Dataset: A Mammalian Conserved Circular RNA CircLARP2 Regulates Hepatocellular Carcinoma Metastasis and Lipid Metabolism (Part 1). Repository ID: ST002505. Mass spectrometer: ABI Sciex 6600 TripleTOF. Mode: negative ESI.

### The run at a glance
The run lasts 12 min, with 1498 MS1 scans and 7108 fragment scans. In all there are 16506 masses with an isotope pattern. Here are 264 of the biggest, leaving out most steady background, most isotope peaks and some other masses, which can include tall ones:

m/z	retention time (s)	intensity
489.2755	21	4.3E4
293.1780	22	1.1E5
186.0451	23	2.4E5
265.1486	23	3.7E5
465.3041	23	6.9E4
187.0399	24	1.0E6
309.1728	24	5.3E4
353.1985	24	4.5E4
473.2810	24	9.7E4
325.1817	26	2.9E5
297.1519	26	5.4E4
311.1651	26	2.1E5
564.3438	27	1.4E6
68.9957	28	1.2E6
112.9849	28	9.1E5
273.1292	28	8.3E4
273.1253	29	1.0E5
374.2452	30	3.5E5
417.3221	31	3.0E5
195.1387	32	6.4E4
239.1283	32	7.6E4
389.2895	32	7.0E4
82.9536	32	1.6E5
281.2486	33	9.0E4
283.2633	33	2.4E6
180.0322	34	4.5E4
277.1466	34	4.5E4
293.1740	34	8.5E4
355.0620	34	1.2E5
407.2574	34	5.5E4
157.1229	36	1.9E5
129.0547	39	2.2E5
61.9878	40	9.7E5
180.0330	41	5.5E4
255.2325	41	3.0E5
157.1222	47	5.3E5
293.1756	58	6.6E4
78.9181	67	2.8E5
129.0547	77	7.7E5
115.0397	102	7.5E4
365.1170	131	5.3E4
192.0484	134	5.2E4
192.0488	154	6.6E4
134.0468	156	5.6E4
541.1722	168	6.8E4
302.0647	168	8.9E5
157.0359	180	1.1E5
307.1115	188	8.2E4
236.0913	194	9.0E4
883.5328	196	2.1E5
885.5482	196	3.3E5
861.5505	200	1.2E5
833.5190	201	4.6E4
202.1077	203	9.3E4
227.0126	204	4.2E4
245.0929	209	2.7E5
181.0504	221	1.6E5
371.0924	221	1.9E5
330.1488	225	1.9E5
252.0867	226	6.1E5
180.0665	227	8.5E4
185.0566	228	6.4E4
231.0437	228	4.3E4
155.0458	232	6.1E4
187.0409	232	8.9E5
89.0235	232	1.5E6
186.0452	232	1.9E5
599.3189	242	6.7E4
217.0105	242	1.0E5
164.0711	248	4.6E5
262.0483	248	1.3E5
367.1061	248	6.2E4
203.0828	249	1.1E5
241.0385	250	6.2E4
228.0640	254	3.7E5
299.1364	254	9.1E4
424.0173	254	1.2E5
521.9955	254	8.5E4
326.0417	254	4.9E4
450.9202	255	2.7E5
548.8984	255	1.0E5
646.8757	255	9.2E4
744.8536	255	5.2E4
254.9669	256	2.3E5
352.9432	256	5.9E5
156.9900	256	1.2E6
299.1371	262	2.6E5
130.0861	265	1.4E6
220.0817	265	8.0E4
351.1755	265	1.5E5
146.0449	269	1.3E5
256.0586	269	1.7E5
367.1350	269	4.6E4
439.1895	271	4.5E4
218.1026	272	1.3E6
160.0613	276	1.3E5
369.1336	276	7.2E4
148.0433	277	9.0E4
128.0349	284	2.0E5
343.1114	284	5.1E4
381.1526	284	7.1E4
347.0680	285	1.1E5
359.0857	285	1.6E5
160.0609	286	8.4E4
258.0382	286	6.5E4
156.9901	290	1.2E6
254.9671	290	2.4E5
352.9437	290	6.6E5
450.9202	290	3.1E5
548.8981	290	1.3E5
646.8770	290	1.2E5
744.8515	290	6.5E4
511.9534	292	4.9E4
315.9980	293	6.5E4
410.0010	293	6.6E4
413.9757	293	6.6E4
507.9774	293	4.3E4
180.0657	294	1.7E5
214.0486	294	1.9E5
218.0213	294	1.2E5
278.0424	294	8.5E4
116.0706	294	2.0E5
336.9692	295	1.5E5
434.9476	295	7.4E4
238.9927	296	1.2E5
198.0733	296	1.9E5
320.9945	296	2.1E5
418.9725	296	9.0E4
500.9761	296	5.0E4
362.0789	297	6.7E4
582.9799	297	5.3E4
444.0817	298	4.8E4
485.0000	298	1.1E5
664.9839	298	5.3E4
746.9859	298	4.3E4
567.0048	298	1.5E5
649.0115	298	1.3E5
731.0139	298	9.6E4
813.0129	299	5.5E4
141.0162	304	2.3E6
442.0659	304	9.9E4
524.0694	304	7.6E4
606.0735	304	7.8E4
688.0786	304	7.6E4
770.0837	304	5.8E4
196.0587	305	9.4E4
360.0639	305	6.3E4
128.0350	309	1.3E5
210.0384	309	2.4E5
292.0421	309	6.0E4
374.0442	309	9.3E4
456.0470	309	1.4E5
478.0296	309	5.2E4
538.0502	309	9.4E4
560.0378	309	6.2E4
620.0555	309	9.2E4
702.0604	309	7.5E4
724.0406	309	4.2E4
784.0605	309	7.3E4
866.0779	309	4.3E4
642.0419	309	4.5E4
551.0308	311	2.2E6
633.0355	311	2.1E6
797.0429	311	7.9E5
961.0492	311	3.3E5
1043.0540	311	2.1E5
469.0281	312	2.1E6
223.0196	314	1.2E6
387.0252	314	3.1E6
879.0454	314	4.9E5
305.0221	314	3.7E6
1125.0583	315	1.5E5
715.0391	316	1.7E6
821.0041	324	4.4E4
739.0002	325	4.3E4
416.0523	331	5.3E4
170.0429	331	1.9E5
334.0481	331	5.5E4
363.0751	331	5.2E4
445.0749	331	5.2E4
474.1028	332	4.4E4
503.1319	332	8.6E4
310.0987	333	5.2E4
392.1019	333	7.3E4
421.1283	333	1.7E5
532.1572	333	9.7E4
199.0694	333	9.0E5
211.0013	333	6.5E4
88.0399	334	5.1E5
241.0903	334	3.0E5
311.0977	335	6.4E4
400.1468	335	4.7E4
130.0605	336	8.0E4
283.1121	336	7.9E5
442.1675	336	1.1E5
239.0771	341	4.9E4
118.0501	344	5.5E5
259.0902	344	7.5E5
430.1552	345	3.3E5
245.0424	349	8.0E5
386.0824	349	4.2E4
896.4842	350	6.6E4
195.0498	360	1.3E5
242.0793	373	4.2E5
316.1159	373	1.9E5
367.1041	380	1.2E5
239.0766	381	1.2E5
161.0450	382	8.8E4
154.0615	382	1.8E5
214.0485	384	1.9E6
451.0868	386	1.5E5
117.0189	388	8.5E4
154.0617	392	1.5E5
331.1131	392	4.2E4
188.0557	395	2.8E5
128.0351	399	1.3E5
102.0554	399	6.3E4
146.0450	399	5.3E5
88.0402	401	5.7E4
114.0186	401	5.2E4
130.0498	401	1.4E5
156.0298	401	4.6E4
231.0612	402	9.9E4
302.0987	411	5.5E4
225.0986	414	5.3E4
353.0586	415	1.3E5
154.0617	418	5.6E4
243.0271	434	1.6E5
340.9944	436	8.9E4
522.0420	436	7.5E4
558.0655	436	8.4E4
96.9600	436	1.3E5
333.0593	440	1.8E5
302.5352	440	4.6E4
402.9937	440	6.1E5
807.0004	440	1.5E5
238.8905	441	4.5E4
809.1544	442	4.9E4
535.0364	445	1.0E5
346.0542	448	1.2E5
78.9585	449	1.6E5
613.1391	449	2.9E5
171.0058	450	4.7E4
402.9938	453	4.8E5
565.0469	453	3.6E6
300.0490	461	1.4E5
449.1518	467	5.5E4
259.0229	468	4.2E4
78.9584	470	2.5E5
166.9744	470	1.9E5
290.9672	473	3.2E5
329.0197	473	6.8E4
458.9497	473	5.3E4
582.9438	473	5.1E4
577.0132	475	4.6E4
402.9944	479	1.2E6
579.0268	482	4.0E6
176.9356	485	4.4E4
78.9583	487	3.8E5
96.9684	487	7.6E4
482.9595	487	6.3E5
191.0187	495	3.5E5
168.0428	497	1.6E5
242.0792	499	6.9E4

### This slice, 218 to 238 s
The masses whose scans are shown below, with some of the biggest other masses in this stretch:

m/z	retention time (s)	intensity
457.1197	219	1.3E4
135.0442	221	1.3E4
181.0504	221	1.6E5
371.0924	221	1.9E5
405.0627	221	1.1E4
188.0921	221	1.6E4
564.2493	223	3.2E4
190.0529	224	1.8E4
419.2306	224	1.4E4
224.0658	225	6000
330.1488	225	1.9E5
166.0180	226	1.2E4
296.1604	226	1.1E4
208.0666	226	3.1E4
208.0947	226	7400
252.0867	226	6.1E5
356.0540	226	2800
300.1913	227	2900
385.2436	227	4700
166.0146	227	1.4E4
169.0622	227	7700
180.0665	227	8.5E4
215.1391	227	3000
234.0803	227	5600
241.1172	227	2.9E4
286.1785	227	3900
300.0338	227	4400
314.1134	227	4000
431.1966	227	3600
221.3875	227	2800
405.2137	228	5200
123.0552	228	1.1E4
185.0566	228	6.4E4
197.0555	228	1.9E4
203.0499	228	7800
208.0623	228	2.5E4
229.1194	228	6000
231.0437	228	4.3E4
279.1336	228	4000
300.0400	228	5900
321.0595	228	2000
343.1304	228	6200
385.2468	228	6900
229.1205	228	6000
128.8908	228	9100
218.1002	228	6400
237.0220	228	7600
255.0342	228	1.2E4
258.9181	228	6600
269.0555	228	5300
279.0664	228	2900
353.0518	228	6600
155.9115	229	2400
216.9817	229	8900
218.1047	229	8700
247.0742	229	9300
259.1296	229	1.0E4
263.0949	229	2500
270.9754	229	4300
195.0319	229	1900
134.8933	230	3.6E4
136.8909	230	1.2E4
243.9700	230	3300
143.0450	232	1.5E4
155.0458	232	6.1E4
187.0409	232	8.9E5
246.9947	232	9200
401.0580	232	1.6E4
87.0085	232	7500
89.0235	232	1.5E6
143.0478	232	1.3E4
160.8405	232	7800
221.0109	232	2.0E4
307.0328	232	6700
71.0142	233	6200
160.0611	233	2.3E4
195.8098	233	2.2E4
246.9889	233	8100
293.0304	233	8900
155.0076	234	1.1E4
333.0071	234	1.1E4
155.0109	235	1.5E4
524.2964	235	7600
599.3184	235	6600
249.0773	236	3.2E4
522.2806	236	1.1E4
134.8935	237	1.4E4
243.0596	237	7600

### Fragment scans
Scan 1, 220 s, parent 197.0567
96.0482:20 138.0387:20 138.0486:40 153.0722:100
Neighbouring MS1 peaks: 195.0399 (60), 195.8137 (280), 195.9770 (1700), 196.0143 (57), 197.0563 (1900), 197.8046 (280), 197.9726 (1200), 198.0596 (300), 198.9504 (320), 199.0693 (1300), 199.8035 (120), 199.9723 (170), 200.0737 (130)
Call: Likely formula C8H10N2O4 ([M-H]-, ion C8H9N2O4-). Much of the strong signal is not assigned to this ion.

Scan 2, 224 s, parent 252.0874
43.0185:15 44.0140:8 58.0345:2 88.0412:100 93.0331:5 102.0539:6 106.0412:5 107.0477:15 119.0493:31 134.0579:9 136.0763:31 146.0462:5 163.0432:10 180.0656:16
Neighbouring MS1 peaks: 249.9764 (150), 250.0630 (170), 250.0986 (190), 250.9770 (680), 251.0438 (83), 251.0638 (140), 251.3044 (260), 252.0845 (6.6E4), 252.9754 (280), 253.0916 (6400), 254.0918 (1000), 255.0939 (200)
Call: Neutral formula C12H15NO5 ([M-H]-); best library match N-Lactoyl-tyrosine (N-Lac-Tyr), SMILES CC(O)C(O)=NC(Cc1ccc(O)cc1)C(=O)O.
Peak assignments: 88.0412: C3H6NO2-; 119.0493: C8H7O-; 136.0763: C8H10NO-; 146.0462: C5H8NO4- (piece *C(N=C(O)C(C)O)C(=O)O); 180.0656: C9H10NO3- (loss of C3H4O2)

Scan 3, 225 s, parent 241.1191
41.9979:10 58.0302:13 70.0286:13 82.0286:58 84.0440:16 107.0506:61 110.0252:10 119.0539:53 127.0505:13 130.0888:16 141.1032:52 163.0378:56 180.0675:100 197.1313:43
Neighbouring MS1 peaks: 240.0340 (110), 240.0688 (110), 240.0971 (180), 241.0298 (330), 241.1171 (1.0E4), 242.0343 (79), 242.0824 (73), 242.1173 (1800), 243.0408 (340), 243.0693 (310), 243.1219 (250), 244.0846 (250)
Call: Likely formula C11H18N2O4 ([M-H]-, ion C11H17N2O4-). (p = 0.92).
Peak assignments: 41.9979: CNO-; 58.0302: C2H4NO-; 70.0286: C3H4NO-; 82.0286: C4H4NO-; 107.0506: C7H7O-; 110.0252: C5H4NO2-; 127.0505: C5H7N2O2-; 141.1032: C7H13N2O-; 180.0675: C9H10NO3- (loss of C2H7NO); 197.1313: C10H17N2O2- (loss of CO2)

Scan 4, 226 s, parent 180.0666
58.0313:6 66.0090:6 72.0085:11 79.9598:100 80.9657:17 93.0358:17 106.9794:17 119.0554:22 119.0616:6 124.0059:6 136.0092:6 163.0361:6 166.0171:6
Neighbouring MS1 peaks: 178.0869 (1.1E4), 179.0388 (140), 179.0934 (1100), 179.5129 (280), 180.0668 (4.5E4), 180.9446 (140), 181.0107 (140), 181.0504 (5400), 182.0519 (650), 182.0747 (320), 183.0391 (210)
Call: Elutes with scan 2, which has this ion among its fragments, so it may be a piece broken off in the ion source. Going by this scan only: The ion is C9H10NO3-. This scan alone may not settle the call. Much of the strong signal is not assigned to this ion.

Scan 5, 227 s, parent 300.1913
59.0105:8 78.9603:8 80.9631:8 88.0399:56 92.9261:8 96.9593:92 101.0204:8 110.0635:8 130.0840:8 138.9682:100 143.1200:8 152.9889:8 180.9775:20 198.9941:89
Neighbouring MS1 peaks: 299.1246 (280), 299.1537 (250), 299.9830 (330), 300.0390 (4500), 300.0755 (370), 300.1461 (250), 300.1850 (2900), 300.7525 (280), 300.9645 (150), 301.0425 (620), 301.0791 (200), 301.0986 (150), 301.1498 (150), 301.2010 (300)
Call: By mass alone: 143.1200 C7H15N2O-, 88.0399 C3H6NO2-.

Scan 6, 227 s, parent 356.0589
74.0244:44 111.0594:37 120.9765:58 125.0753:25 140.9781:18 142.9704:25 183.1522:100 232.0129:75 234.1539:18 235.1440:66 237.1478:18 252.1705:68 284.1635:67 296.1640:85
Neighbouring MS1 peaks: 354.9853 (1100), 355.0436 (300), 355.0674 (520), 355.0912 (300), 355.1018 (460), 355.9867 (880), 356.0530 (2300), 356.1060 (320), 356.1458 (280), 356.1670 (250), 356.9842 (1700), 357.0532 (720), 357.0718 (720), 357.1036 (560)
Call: By mass alone: 74.0244 C2H4NO2-. Often a marker: 74.0244 (glycinate); isomers are possible.

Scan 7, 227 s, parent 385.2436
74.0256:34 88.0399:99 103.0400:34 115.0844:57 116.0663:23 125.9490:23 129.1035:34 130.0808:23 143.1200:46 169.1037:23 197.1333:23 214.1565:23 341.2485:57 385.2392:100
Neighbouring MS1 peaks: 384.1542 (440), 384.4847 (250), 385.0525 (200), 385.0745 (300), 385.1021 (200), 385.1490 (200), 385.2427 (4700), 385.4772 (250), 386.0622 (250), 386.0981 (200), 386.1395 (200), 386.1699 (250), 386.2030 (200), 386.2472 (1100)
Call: By mass alone: 143.1200 C7H15N2O-, 103.0400 C4H7O3-, 88.0399 C3H6NO2-, 74.0256 C2H4NO2-. Often a marker: 74.0256 (glycinate); isomers are possible.

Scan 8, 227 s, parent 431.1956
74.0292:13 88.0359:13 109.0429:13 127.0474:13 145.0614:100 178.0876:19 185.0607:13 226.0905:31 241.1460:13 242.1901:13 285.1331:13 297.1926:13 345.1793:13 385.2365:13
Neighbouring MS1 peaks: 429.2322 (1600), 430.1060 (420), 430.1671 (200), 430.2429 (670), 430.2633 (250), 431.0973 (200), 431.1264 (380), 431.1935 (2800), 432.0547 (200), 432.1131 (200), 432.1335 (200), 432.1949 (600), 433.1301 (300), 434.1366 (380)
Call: No confident match or formula.

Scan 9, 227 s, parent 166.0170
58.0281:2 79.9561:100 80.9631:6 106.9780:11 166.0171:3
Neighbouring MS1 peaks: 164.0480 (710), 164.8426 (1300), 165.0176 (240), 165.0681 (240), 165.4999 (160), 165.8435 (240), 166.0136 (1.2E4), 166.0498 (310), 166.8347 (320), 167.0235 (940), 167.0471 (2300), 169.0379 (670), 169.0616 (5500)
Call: [M-H]- of C4H9NO4S, probably N-Acetyltaurine, CC(=O)NCCS(=O)(=O)O. (p = 0.70). Class: Organic sulfonic acids and derivatives.
Candidates for C4H9NO4S [M-H]-, with the chance of each: N-Acetyltaurine, CC(=O)NCCS(=O)(=O)O (0.70); not listed (0.30)

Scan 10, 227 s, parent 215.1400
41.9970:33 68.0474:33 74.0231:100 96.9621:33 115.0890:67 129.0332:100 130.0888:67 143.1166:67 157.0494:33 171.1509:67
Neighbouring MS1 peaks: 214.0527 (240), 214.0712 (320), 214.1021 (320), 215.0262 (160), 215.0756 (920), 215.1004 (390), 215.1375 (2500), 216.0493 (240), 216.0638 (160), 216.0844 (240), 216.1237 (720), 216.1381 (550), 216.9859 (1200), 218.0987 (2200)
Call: Tentative composition C10H19N2O3-. This scan alone may not settle the call. Much of the strong signal is not assigned to this ion.

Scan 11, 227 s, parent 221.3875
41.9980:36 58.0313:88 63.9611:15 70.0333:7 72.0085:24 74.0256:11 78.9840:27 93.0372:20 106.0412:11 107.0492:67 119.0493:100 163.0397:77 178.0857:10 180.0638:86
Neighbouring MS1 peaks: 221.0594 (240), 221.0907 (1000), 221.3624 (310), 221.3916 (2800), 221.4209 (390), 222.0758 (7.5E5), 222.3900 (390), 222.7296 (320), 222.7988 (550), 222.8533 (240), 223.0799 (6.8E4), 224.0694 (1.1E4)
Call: Unknown.

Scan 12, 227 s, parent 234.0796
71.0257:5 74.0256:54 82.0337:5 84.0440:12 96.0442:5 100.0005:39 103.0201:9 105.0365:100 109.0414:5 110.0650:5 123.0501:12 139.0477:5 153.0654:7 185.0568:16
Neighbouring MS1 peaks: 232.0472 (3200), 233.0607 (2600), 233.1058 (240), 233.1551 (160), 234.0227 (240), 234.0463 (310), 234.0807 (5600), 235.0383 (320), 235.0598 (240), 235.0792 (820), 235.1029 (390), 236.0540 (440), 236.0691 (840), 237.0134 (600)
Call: Likely formula C9H17NO4S ([M-H]-, ion C9H16NO4S-). (p = 0.91). Class: Carboxylic acids and derivatives. This scan alone may not settle the call.
Peak assignments: 74.0256: C2H4NO2-; 84.0440: C4H6NO-; 96.0442: C5H6NO-; 105.0365: C4H9OS-
Candidates for C9H17NO4S [M-H]-, with the chance of each: 2-acetamido-3-(4-hydroxybutan-2-ylsulfanyl)propanoic acid, CC(=O)NC(CSC(C)CCO)C(=O)O (0.13); 2-acetamido-3-(3-hydroxybutylsulfanyl)propanoic acid, CC(=O)NC(CSCCC(C)O)C(=O)O (0.07); not listed (0.80)

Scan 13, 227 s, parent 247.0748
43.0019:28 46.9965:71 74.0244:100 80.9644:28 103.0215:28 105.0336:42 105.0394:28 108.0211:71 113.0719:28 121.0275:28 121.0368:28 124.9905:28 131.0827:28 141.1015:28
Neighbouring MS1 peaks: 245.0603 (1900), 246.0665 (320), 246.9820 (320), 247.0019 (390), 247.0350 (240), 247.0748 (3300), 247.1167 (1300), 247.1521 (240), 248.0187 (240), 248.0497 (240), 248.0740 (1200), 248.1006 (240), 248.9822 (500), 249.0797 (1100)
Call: By mass alone: 113.0719 C5H9N2O-, 74.0244 C2H4NO2-. Often a marker: 74.0244 (glycinate); isomers are possible. Candidate ion formulas, none certain: C9H15N2O4S- 0.11.

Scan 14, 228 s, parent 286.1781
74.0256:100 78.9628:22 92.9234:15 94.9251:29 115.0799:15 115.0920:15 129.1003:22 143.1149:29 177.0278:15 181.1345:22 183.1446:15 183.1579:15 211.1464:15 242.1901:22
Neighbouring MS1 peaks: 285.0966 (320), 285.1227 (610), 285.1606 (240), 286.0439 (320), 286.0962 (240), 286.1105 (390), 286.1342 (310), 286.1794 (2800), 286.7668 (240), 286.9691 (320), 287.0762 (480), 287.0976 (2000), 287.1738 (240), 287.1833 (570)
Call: Tentative composition C13H24N3O4-. This spectrum alone may not be enough to confirm it.

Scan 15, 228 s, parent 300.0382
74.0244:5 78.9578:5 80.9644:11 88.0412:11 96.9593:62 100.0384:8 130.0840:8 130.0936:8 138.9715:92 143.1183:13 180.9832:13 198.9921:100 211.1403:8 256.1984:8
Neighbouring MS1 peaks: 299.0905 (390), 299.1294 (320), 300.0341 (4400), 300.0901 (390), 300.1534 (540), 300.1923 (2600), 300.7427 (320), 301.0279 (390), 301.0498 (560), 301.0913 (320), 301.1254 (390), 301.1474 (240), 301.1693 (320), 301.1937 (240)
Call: Tentatively N-Acetylglucosamine 6-sulfate, CC(=O)NC1C(O)OC(COS(=O)(=O)O)C(O)C1O (C8H15NO9S, [M-H]-). (p = 0.68). Class: Organooxygen compounds.
Peak assignments: 74.0244: C2H4NO2-; 80.9644: HO3S-; 88.0412: C3H6NO2-; 96.9593: HO4S-; 138.9715: C2H3O5S-; 198.9921: C4H7O7S-
Candidates for C8H15NO9S [M-H]-, with the chance of each: N-Acetylglucosamine 6-sulfate, CC(=O)NC1C(O)OC(COS(=O)(=O)O)C(O)C1O (0.68); N-Acetylgalactosamine 6-sulfate, CC(=O)NC(C=O)C(O)C(O)C(O)COS(=O)(=O)O (0.03); not listed (0.29)

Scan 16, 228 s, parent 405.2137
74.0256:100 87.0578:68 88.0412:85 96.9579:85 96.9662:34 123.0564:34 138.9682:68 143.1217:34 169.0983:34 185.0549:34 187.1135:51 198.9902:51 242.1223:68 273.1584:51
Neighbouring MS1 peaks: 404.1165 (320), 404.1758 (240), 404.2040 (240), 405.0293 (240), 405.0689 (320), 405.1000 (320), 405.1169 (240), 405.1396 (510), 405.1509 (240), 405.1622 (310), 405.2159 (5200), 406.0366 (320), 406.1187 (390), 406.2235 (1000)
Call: By mass alone: 88.0412 C3H6NO2-, 87.0578 C3H7N2O-, 74.0256 C2H4NO2-. Often a marker: 74.0256 (glycinate); isomers are possible.

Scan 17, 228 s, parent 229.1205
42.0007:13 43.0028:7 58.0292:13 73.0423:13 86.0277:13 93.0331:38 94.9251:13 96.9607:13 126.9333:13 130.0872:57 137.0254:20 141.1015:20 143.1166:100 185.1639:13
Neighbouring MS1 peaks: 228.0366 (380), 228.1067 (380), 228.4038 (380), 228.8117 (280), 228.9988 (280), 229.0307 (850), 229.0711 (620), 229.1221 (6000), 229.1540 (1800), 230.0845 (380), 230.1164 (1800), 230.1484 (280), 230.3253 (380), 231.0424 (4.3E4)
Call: Tentative composition C10H17N2O4-.

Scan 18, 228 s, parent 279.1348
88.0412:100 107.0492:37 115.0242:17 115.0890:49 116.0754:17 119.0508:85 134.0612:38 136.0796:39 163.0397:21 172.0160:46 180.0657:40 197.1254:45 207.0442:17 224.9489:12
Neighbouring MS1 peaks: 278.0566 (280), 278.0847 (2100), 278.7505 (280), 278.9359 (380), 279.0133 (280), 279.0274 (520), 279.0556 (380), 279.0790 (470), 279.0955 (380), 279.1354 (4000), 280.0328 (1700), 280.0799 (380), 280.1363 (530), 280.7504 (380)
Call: Tentatively Val-Tyr, CC(C)C(N)C(=O)NC(Cc1ccc(O)cc1)C(=O)O or a related isomer (C14H20N2O4, [M-H]-). (p = 0.58).
Peak assignments: 88.0412: C3H6NO2-; 107.0492: C7H7O-; 115.0890: C5H11N2O-; 119.0508: C8H7O-; 134.0612: C8H8NO-; 163.0397: C9H7O3-; 180.0657: C9H10NO3- (loss of C5H9NO)
Candidates for C14H20N2O4 [M-H]-, with the chance of each: Val-Tyr, CC(C)C(N)C(=O)NC(Cc1ccc(O)cc1)C(=O)O (0.09); CC(N)C(C)C(=O)NC(Cc1ccc(O)cc1)C(=O)O (0.04); 2-(5-aminopentanoylamino)-3-(4-hydroxyphenyl)propanoic acid, NCCCCC(=O)NC(Cc1ccc(O)cc1)C(=O)O (0.03); not listed (0.84)

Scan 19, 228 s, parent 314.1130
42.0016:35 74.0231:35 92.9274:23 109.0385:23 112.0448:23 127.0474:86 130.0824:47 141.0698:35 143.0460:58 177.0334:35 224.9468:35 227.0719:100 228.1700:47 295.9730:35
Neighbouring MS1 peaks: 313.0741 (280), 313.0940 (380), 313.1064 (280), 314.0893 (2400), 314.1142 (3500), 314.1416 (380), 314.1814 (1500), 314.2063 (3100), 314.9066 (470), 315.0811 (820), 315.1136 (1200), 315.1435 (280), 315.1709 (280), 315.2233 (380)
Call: Unassigned. The spectrum may be mixed.

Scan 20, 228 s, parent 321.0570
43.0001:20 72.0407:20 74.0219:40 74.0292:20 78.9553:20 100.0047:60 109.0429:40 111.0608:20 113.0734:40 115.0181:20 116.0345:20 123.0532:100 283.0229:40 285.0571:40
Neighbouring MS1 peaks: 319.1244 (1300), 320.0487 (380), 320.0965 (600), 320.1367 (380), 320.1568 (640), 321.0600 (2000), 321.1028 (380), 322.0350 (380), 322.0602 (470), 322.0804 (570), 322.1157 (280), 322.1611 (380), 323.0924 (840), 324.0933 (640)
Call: By mass alone: 116.0345 C4H6NO3-, 113.0734 C5H9N2O-, 100.0047 C3H2NO3-.

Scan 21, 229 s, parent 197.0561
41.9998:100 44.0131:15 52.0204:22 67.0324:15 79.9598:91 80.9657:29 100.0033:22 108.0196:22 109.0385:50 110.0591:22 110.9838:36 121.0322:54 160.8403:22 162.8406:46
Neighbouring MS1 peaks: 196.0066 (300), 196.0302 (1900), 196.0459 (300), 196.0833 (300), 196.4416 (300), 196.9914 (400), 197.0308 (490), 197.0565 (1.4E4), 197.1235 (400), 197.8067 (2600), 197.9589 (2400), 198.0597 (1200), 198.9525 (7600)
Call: The ion is C8H9N2O4-. This scan alone may not settle the call. Much of the strong signal is not assigned to this ion.

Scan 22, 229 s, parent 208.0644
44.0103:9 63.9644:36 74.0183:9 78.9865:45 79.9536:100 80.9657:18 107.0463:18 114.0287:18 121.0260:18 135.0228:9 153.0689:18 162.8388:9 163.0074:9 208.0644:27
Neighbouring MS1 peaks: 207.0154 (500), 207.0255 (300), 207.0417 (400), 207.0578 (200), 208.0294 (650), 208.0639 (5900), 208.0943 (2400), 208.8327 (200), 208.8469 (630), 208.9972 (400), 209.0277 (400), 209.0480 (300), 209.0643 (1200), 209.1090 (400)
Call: Tentative composition C7H14NO4S-. This scan alone may not settle the call. Much of the strong signal is not assigned to this ion.

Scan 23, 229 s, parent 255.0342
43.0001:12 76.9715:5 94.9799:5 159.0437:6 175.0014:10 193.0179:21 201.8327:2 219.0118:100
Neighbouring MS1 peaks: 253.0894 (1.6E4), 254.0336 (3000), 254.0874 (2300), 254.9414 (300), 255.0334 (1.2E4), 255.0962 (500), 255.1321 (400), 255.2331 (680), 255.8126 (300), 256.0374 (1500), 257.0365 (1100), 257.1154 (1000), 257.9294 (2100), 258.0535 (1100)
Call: Precursor loses 2 H2O to 219.0118. Candidate ion formulas, none certain: C11H11O5S- 0.52. The first would be C11H12O5S as [M-H]-. If C11H11O5S-: assigned product ions: 219.0118 C11H7O3S-, 159.0437 C10H7O2-, 94.9799 CH3O3S-, 76.9715 CHO2S-.

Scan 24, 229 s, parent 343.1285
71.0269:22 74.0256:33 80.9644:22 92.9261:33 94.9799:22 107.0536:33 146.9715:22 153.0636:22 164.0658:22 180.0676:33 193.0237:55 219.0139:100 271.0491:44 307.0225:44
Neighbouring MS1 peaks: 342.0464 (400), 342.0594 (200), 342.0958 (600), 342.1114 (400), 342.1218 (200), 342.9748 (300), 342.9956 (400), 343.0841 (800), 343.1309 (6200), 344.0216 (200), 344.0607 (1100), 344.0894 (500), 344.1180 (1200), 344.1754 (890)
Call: The ion is C18H19N2O5-. This scan alone may not settle the call. Much of the strong signal is not assigned to this ion.

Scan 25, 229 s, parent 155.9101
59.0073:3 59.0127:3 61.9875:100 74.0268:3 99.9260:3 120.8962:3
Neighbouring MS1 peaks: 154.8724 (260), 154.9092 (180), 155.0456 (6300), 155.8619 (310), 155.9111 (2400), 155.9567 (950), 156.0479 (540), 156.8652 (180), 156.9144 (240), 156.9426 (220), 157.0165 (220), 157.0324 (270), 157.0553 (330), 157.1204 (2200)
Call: Reads as inorganic or metal-containing ion. (p = 0.80)

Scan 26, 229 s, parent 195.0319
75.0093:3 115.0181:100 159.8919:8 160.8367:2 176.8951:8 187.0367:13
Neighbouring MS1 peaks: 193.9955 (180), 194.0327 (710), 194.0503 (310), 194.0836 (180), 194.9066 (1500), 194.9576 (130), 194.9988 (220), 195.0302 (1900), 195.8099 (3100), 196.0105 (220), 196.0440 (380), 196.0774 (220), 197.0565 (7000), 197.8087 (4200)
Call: Candidate ion formulas, none certain: C9H8ClN2O- 0.14. The spectrum may be mixed.

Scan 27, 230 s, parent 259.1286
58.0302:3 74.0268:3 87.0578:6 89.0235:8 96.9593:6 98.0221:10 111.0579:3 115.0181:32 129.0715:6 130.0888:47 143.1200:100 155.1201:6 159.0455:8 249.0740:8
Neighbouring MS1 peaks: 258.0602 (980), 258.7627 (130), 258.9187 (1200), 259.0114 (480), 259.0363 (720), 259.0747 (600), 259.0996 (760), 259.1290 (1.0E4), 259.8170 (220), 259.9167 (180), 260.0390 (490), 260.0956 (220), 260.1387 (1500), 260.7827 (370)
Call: Likely formula C11H20N2O5 ([M-H]-, ion C11H19N2O5-). (p = 0.87). Class: Carboxylic acids and derivatives. This scan alone may not settle the call.
Peak assignments: 87.0578: C3H7N2O-; 89.0235: C3H5O3-; 129.0715: C10H9-; 143.1200: C7H15N2O-; 155.1201: C8H15N2O-; 159.0455: C10H7O2-

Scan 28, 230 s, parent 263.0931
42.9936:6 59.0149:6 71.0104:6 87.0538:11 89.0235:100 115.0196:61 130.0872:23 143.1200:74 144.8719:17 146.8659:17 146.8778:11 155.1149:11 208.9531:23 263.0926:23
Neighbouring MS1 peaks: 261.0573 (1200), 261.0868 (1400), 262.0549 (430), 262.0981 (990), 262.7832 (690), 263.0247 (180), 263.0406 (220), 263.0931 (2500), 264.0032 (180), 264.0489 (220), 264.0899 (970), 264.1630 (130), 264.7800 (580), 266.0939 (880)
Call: By mass alone: 143.1200 C7H15N2O-, 89.0235 C3H5O3-, 59.0149 C2H3O2-. Often a marker: 89.0235 (lactate); isomers are possible.

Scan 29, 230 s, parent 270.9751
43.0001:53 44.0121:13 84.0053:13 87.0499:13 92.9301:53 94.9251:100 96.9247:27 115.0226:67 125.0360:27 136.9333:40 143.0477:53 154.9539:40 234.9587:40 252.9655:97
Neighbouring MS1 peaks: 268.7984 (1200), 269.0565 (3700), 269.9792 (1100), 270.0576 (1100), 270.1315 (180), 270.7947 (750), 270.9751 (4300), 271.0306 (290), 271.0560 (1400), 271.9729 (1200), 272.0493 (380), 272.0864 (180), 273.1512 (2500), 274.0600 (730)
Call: Precursor loses H2O to 252.9655.

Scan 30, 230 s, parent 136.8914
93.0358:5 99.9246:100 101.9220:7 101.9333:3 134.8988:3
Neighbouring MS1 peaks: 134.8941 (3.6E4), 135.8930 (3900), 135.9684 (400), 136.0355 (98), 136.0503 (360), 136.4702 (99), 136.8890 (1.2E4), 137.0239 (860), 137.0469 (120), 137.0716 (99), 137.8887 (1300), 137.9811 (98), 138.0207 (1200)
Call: Reads as inorganic or metal-containing ion. (p = 0.80)

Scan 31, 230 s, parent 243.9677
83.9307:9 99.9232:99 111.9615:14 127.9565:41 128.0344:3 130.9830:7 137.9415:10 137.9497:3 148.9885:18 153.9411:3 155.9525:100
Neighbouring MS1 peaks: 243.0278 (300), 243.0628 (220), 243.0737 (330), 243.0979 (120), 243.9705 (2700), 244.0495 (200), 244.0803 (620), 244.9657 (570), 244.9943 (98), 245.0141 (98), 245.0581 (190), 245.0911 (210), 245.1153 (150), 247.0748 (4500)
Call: Reads as inorganic or metal-containing ion. (p = 0.80)

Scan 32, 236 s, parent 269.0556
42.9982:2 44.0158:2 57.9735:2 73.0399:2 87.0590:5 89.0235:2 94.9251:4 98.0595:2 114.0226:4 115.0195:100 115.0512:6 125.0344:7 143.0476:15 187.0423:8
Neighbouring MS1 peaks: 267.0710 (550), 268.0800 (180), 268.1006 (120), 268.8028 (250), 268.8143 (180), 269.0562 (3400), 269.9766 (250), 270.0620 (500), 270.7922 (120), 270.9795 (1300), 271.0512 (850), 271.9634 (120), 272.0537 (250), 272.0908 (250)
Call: Likely formula C8H14N2O6 ([M+Cl]-, ion C8H14ClN2O6-). This scan alone may not settle the call. (p = 0.89).
Peak assignments: 115.0512: C4H7N2O2-; 125.0344: C5H5N2O2-; 143.0476: C5H7N2O3-
Candidates for C8H14N2O6 [M+Cl]-, with the chance of each: O=CNCC(=O)NC1OC(CO)C(O)C1O (0.22); O=CNCC(=O)NC1OCC(O)C(O)C1O (in silico) (0.09); NC(=O)CN(C=O)C1OC(CO)C(O)C1O (0.05); not listed (0.64)

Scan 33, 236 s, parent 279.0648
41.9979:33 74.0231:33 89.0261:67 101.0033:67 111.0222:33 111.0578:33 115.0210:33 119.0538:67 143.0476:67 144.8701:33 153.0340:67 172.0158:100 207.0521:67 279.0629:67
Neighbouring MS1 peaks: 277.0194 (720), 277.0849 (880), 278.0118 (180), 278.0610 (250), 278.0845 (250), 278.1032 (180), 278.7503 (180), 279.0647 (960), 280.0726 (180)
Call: Likely formula C8H14N2O4S ([M+HCOO]-, ion C9H15N2O6S-). Another ion of the same compound would help confirm this. (p = 0.86).
Peak assignments: 41.9979: CNO-; 111.0578: C5H7N2O-; 115.0210: C5H7OS-; 119.0538: C5H11OS-; 143.0476: C5H7N2O3-; 153.0340: C3H9N2O3S-; 279.0629: C9H15N2O6S- precursor

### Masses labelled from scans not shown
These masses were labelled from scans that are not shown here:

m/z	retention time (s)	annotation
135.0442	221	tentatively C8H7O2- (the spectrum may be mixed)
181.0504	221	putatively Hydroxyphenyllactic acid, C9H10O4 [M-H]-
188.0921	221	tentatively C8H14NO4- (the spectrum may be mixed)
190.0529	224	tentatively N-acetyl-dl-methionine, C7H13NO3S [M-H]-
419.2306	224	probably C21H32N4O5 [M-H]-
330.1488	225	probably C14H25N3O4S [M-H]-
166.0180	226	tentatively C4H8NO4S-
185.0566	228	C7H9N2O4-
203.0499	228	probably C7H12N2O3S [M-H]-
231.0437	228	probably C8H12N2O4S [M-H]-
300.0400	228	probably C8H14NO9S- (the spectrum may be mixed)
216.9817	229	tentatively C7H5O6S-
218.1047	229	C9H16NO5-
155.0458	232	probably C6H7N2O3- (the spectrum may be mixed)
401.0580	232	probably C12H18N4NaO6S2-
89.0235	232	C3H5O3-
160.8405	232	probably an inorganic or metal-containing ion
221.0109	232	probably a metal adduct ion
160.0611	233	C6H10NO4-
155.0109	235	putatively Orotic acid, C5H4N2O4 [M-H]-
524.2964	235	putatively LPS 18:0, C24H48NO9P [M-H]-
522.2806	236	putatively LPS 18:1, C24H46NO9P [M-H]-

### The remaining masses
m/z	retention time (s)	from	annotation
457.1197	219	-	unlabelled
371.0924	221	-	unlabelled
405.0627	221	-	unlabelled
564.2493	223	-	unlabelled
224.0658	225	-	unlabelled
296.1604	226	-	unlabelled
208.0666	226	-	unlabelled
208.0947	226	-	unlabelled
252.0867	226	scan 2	putatively N-Lactoyl-tyrosine (N-Lac-Tyr), C12H15NO5 [M-H]-
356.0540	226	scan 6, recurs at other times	unlabelled (perhaps background, or a peak's tail)
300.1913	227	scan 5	unlabelled
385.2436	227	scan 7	unlabelled
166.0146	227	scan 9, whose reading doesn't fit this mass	unlabelled
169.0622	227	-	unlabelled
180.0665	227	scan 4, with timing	C9H10NO3-, probably an in-source fragment of the molecule that gives 252.0867 (putatively N-Lactoyl-tyrosine (N-Lac-Tyr))
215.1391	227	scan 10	tentatively C10H19N2O3- (the spectrum may be mixed)
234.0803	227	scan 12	probably C9H17NO4S [M-H]-
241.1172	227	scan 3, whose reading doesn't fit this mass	unlabelled
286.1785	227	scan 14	tentatively C13H24N3O4-
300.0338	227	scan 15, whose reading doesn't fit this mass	unlabelled
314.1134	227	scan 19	unlabelled
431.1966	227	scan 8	unlabelled
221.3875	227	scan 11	unlabelled
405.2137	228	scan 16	unlabelled
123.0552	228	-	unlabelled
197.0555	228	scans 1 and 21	probably C8H10N2O4 [M-H]- (the spectrum may be mixed)
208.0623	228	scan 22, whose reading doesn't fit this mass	unlabelled
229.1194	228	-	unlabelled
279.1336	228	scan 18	tentatively Val-Tyr or an isomer, C14H20N2O4 [M-H]-
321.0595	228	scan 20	unlabelled
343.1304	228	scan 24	probably C18H19N2O5- (the spectrum may be mixed)
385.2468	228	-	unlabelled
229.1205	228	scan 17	tentatively C10H17N2O4-
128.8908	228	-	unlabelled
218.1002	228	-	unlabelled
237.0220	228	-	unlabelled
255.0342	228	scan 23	unlabelled
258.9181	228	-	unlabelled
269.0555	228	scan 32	probably C8H14N2O6 [M+Cl]-
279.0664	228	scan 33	probably C8H14N2O4S [M+HCOO]-
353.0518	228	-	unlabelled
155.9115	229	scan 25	probably an inorganic or metal-containing ion
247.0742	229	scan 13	unlabelled
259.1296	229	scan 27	probably C11H20N2O5 [M-H]-
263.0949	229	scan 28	unlabelled
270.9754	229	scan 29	unlabelled
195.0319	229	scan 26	unlabelled
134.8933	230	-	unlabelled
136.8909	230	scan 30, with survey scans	probably an isotope peak of 134.8933
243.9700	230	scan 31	probably an inorganic or metal-containing ion
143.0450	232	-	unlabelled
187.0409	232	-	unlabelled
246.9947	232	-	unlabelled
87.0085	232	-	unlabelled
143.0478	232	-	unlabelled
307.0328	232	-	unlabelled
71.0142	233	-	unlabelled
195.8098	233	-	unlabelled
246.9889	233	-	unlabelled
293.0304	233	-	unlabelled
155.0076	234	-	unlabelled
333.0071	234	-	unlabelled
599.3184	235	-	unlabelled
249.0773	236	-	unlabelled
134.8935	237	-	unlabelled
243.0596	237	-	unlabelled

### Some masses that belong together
- At 226 s, 2 masses probably come from one molecule, putatively N-Lactoyl-tyrosine (N-Lac-Tyr) (C12H15NO5): 252.0867 [M-H]- and 180.0665 fragment.